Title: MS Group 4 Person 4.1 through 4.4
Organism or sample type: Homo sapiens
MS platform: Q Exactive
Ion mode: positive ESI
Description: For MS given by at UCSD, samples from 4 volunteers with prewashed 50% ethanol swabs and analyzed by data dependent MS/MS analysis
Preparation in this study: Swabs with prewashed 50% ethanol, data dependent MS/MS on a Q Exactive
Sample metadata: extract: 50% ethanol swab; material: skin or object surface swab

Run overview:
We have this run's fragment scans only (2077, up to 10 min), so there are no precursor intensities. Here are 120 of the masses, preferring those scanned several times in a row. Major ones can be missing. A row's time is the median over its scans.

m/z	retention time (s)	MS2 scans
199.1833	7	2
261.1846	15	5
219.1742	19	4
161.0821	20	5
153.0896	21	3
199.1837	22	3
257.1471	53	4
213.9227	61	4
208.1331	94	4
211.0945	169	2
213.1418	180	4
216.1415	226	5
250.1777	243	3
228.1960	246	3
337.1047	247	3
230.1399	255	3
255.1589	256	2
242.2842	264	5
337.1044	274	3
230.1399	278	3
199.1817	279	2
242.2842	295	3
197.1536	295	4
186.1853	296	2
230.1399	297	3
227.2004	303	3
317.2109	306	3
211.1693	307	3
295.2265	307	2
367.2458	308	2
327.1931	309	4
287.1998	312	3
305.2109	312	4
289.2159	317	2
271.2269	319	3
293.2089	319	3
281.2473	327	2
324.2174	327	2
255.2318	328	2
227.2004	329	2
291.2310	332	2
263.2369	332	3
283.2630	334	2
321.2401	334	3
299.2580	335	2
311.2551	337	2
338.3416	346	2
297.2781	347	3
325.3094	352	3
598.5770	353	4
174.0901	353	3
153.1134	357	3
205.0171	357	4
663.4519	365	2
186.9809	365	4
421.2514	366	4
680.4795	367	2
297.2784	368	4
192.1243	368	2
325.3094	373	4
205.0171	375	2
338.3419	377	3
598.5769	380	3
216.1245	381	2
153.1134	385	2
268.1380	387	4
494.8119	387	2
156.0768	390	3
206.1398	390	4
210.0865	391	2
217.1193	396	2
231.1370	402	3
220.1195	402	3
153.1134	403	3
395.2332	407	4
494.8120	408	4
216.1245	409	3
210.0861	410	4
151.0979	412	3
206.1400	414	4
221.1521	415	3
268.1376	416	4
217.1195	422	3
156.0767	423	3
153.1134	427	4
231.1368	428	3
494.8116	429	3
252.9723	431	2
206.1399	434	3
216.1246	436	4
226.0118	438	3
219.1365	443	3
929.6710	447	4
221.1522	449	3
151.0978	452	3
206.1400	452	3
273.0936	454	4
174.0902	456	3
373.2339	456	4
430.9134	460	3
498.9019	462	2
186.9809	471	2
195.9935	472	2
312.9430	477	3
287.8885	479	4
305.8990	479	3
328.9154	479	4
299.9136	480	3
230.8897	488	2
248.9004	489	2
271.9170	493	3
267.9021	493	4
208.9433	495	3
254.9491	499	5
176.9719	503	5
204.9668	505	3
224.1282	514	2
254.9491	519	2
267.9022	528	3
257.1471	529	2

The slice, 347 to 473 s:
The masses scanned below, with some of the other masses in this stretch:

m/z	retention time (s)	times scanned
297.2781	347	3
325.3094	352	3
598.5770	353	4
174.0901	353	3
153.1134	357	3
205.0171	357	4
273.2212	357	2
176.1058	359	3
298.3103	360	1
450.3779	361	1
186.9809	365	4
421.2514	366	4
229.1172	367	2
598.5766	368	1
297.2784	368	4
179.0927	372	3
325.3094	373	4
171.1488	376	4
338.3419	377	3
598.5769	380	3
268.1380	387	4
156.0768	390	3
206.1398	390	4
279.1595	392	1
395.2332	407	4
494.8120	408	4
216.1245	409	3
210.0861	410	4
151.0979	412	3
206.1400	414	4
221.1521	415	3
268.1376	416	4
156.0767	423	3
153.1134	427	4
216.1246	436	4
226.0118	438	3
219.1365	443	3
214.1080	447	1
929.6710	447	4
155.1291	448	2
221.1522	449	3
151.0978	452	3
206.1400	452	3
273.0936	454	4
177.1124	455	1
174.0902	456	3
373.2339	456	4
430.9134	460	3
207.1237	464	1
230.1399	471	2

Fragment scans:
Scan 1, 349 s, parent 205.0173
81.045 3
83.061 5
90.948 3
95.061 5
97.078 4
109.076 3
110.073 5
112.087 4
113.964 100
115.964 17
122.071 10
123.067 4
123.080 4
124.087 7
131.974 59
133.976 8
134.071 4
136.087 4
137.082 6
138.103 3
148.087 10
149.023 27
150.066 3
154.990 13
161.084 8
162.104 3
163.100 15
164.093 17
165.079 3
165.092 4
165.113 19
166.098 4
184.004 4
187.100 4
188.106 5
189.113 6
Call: Likely iron adduct ion: FeC7H9N4+.

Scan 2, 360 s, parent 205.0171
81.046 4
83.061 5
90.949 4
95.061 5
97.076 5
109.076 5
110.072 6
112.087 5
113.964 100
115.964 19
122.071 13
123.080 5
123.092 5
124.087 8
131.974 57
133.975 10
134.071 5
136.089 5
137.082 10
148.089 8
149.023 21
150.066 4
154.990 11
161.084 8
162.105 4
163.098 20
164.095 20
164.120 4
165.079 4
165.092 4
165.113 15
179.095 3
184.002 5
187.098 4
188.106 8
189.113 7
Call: Likely iron adduct ion: FeC7H9N4+.

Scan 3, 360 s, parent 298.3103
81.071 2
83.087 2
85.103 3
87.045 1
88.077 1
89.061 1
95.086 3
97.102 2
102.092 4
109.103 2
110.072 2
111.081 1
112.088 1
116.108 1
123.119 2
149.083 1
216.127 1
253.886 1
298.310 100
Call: Ion C19H40NO+, likely [M+H]+ of C19H39NO; structure open.
Peaks: 83.087 C6H11+ | 88.077 C4H10NO+ | 95.086 C7H11+ | 97.102 C7H13+ | 102.092 C5H12NO+ | 111.081 C7H11O+ | 116.108 C6H14NO+ | 298.310 C19H40NO+ precursor
Structure candidates for C19H39NO [M+H]+, most likely first: N-methyloctadecanamide, CCCCCCCCCCCCCCCCCC(=O)NC: 0.08 | amylamine-C14:0, CCCCCCCCCCCCCC(=O)NCCCCC: 0.05 | something else: 0.87

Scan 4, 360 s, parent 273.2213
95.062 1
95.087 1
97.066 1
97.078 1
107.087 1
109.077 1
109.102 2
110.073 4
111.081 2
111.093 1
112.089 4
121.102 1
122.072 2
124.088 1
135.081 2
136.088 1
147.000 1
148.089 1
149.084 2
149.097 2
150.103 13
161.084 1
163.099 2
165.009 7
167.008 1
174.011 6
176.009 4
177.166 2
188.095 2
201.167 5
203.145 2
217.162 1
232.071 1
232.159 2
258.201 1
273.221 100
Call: Ion formula C19H29O+; adduct and structure open. A better scan would help confirm this.

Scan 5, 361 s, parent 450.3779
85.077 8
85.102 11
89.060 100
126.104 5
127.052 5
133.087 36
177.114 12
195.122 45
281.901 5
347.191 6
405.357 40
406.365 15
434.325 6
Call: Ion C24H52NO6+, likely [M+NH4]+ of C24H48O6; structure open.
Peaks: 85.102 C6H13+ | 195.122 C8H19O5+ | 405.357 C23H49O5+

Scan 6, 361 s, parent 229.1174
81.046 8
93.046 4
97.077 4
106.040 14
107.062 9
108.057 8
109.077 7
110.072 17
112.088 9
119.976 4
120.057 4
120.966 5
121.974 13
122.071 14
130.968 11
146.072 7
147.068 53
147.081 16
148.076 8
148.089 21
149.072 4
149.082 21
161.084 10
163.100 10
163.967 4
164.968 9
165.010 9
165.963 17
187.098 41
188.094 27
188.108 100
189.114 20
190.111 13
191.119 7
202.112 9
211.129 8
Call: By mass alone: 122.071 C6H8N3+, 110.072 C5H8N3+, 109.077 C6H9N2+, 106.040 C5H4N3+. Possible markers: 110.072 (histidine immonium).

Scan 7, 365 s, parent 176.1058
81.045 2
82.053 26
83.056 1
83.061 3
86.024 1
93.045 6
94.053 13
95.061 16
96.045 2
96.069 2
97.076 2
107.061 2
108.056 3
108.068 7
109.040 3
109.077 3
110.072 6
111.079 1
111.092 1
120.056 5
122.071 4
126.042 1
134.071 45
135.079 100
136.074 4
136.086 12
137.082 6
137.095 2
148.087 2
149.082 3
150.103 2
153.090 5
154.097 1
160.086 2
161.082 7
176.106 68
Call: By mass alone: 134.071 C7H8N3+, 120.056 C6H6N3+, 110.072 C5H8N3+.

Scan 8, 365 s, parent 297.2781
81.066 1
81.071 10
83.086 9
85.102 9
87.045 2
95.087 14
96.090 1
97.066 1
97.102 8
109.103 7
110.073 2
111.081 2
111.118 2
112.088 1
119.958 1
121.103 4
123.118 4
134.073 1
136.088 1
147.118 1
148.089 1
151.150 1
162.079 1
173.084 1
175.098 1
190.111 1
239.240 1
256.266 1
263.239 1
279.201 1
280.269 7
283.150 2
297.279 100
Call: Ion C19H37O2+, likely [M+H]+ of C19H36O2; structure open.

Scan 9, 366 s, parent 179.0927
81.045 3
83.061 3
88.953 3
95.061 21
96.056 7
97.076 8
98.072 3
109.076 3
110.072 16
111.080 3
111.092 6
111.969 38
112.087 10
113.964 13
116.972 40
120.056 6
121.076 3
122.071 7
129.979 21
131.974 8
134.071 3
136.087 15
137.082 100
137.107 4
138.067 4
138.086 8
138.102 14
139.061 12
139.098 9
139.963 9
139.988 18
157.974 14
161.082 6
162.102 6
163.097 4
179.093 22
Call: Ion formula C8H11N4O+; adduct and structure open. This ion alone may not settle the call.
Peaks: 95.061 C5H7N2+ | 96.056 C4H6N3+ | 97.076 C5H9N2+ | 110.072 C5H8N3+ | 111.092 C6H11N2+ | 112.087 C5H10N3+ | 120.056 C6H6N3+ | 122.071 C6H8N3+ | 136.087 C7H10N3+ | 137.082 C6H9N4+ | 138.067 C6H8N3O+ | 139.061 C5H7N4O+ | 161.082 C8H9N4+ | 179.093 C8H11N4O+ precursor

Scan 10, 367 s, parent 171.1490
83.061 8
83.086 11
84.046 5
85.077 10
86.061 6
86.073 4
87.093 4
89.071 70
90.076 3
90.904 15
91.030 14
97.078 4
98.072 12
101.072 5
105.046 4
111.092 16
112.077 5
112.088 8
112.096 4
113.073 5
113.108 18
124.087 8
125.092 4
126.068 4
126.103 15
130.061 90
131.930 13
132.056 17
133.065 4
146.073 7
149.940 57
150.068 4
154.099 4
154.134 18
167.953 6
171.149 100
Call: Best ion formula, uncertain: C9H19N2O+. This spectrum alone may not be enough to confirm it.

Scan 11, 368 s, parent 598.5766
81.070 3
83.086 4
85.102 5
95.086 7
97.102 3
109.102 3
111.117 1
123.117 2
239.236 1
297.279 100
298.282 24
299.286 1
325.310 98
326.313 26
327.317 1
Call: Ion C37H76NO4+, likely [M+NH4]+ of C37H72O4; structure open. Class: Fatty Acyls.
Peaks: 85.102 C6H13+ | 95.086 C7H11+ | 297.279 C19H37O2+ | 325.310 C21H41O2+
Structure candidates for C37H72O4 [M+NH4]+, most likely first: 2-hexadecanoyloxypropyl octadecanoate, CCCCCCCCCCCCCCCCCC(=O)OCC(C)OC(=O)CCCCCCCCCCCCCCC: 0.23 | 1-hexadecanoyloxypropan-2-yl octadecanoate, CCCCCCCCCCCCCCCCCC(=O)OC(C)COC(=O)CCCCCCCCCCCCCCC: 0.17 | 3-hexadecanoyloxypropyl octadecanoate, CCCCCCCCCCCCCCCCCC(=O)OCCCOC(=O)CCCCCCCCCCCCCCC: 0.03 | something else: 0.57

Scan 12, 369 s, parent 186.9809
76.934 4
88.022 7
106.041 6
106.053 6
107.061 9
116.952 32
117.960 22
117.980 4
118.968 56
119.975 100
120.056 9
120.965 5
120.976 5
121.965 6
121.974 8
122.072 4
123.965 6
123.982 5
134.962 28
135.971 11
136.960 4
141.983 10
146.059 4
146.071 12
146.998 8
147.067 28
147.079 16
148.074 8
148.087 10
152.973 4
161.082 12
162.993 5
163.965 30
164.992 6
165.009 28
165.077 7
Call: Likely inorganic or metal-containing ion.

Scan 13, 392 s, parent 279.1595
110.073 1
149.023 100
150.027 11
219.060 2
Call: Ion C16H23O4+, likely [M+H]+ of C16H22O4; structure open. Class: Benzene and substituted derivatives.
Peaks: 149.023 C8H5O3+

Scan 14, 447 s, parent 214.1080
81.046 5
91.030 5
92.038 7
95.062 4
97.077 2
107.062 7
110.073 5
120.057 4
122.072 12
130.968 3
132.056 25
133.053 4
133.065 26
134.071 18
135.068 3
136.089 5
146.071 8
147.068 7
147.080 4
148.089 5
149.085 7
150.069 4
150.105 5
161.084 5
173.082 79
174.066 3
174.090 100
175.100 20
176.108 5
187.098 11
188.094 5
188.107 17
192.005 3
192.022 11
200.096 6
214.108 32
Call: Ion formula C11H12N5+; adduct and structure open.
Peaks: 122.072 C6H8N3+ | 132.056 C7H6N3+ | 134.071 C7H8N3+ | 146.071 C8H8N3+ | 173.082 C9H9N4+ | 174.090 C9H10N4+• | 187.098 C10H11N4+ | 188.094 C9H10N5+ | 188.107 C10H12N4+• | 214.108 C11H12N5+ precursor

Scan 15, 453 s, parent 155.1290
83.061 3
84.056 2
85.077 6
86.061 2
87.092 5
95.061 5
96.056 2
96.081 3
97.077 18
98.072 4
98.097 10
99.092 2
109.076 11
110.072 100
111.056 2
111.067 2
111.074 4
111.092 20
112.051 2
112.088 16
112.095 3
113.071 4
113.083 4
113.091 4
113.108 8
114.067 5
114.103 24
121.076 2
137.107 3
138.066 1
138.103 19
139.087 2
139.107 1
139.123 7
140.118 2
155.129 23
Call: Ion C7H15N4+, likely [M+H]+ of C7H14N4; structure open.
Peaks: 85.077 C4H9N2+ | 87.092 C4H11N2+ | 95.061 C5H7N2+ | 97.077 C5H9N2+ | 98.097 C6H12N+ | 109.076 C6H9N2+ | 110.072 C5H8N3+ | 111.092 C6H11N2+ | 112.088 C5H10N3+ | 113.108 C6H13N2+ | 114.103 C5H12N3+ | 138.103 C7H12N3+ | 155.129 C7H15N4+ precursor

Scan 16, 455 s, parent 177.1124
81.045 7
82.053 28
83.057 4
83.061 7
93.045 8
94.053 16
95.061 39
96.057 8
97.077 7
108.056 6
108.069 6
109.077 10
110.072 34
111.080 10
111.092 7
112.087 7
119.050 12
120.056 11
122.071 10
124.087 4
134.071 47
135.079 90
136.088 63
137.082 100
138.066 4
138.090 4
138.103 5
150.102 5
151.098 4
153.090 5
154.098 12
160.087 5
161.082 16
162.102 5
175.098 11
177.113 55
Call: Ion formula C9H13N4+; adduct and structure open.
Peaks: 81.045 C4H5N2+ | 83.061 C4H7N2+ | 93.045 C5H5N2+ | 94.053 C5H6N2+• | 95.061 C5H7N2+ | 96.057 C4H6N3+ | 97.077 C5H9N2+ | 108.056 C5H6N3+ | 109.077 C6H9N2+ | 110.072 C5H8N3+ | 111.092 C6H11N2+ | 112.087 C5H10N3+ | 120.056 C6H6N3+ | 122.071 C6H8N3+ | 134.071 C7H8N3+ | 135.079 C7H9N3+• | 136.088 C7H10N3+ | 137.082 C6H9N4+ | 138.103 C7H12N3+ | 150.102 C8H12N3+ | 151.098 C7H11N4+ | 160.087 C9H10N3+ | 161.082 C8H9N4+ | 177.113 C9H13N4+ precursor

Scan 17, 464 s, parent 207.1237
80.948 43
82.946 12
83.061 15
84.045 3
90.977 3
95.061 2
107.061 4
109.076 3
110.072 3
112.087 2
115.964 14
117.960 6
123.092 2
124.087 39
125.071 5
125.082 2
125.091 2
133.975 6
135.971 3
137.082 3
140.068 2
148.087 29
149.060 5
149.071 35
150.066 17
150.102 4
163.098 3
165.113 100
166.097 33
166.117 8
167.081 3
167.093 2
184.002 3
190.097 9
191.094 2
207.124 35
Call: Ion formula C10H15N4O+; adduct and structure open.
Peaks: 83.061 C4H7N2+ | 107.061 C6H7N2+ | 124.087 C6H10N3+ | 125.071 C6H9N2O+ | 148.087 C8H10N3+ | 149.071 C8H9N2O+ | 150.066 C7H8N3O+ | 165.113 C8H13N4+ | 166.097 C8H12N3O+ | 190.097 C10H12N3O+ | 207.124 C10H15N4O+ precursor

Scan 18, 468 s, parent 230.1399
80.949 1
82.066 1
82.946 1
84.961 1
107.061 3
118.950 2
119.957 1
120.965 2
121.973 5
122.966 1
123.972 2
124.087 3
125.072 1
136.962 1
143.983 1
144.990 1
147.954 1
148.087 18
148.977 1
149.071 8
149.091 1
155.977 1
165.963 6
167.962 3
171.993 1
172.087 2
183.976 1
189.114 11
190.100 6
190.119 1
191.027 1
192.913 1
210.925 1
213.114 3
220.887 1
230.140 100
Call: Ion formula C12H16N5+; adduct and structure open.
Peaks: 82.066 C5H8N+ | 107.061 C6H7N2+ | 124.087 C6H10N3+ | 148.087 C8H10N3+ | 149.071 C6H7N5+• | 172.087 C10H10N3+ | 189.114 C10H13N4+ | 213.114 C12H13N4+ | 230.140 C12H16N5+ precursor

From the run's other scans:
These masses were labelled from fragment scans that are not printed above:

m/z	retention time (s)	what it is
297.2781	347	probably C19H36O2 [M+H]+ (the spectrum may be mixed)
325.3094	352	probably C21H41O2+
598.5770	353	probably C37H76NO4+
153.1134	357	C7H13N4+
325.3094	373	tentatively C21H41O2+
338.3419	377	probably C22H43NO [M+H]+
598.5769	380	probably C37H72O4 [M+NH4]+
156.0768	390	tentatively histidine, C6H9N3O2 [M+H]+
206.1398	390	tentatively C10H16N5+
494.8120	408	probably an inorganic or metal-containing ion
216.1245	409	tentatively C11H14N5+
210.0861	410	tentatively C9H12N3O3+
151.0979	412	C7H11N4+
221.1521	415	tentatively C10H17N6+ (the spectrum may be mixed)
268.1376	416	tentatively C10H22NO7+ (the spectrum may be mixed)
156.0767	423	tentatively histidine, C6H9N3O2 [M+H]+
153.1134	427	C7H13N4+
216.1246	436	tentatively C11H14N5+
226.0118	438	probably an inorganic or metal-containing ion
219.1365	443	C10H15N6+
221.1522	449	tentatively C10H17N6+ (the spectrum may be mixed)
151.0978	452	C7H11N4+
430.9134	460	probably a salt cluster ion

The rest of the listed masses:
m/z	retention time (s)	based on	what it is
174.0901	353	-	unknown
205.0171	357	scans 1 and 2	probably an iron adduct ion
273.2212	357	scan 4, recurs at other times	probably C19H29O+ (perhaps background, or a peak's tail)
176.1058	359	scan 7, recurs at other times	unknown (perhaps background, or a peak's tail)
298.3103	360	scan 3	probably C19H39NO [M+H]+
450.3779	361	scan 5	probably C24H48O6 [M+NH4]+
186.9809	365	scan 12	probably an inorganic or metal-containing ion
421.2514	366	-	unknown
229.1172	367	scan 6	unknown
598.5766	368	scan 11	probably C37H72O4 [M+NH4]+
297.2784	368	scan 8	probably C19H36O2 [M+H]+
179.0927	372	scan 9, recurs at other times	probably C8H11N4O+ (perhaps background, or a peak's tail)
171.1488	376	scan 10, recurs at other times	tentatively C9H19N2O+ (perhaps background, or a peak's tail)
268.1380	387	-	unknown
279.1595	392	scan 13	probably C16H22O4 [M+H]+
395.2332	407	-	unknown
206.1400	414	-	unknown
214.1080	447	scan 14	C11H12N5+
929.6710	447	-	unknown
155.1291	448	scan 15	probably C7H14N4 [M+H]+
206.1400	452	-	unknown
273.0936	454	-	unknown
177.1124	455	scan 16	C9H13N4+
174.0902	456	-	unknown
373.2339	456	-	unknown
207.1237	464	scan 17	C10H15N4O+
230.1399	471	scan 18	C12H16N5+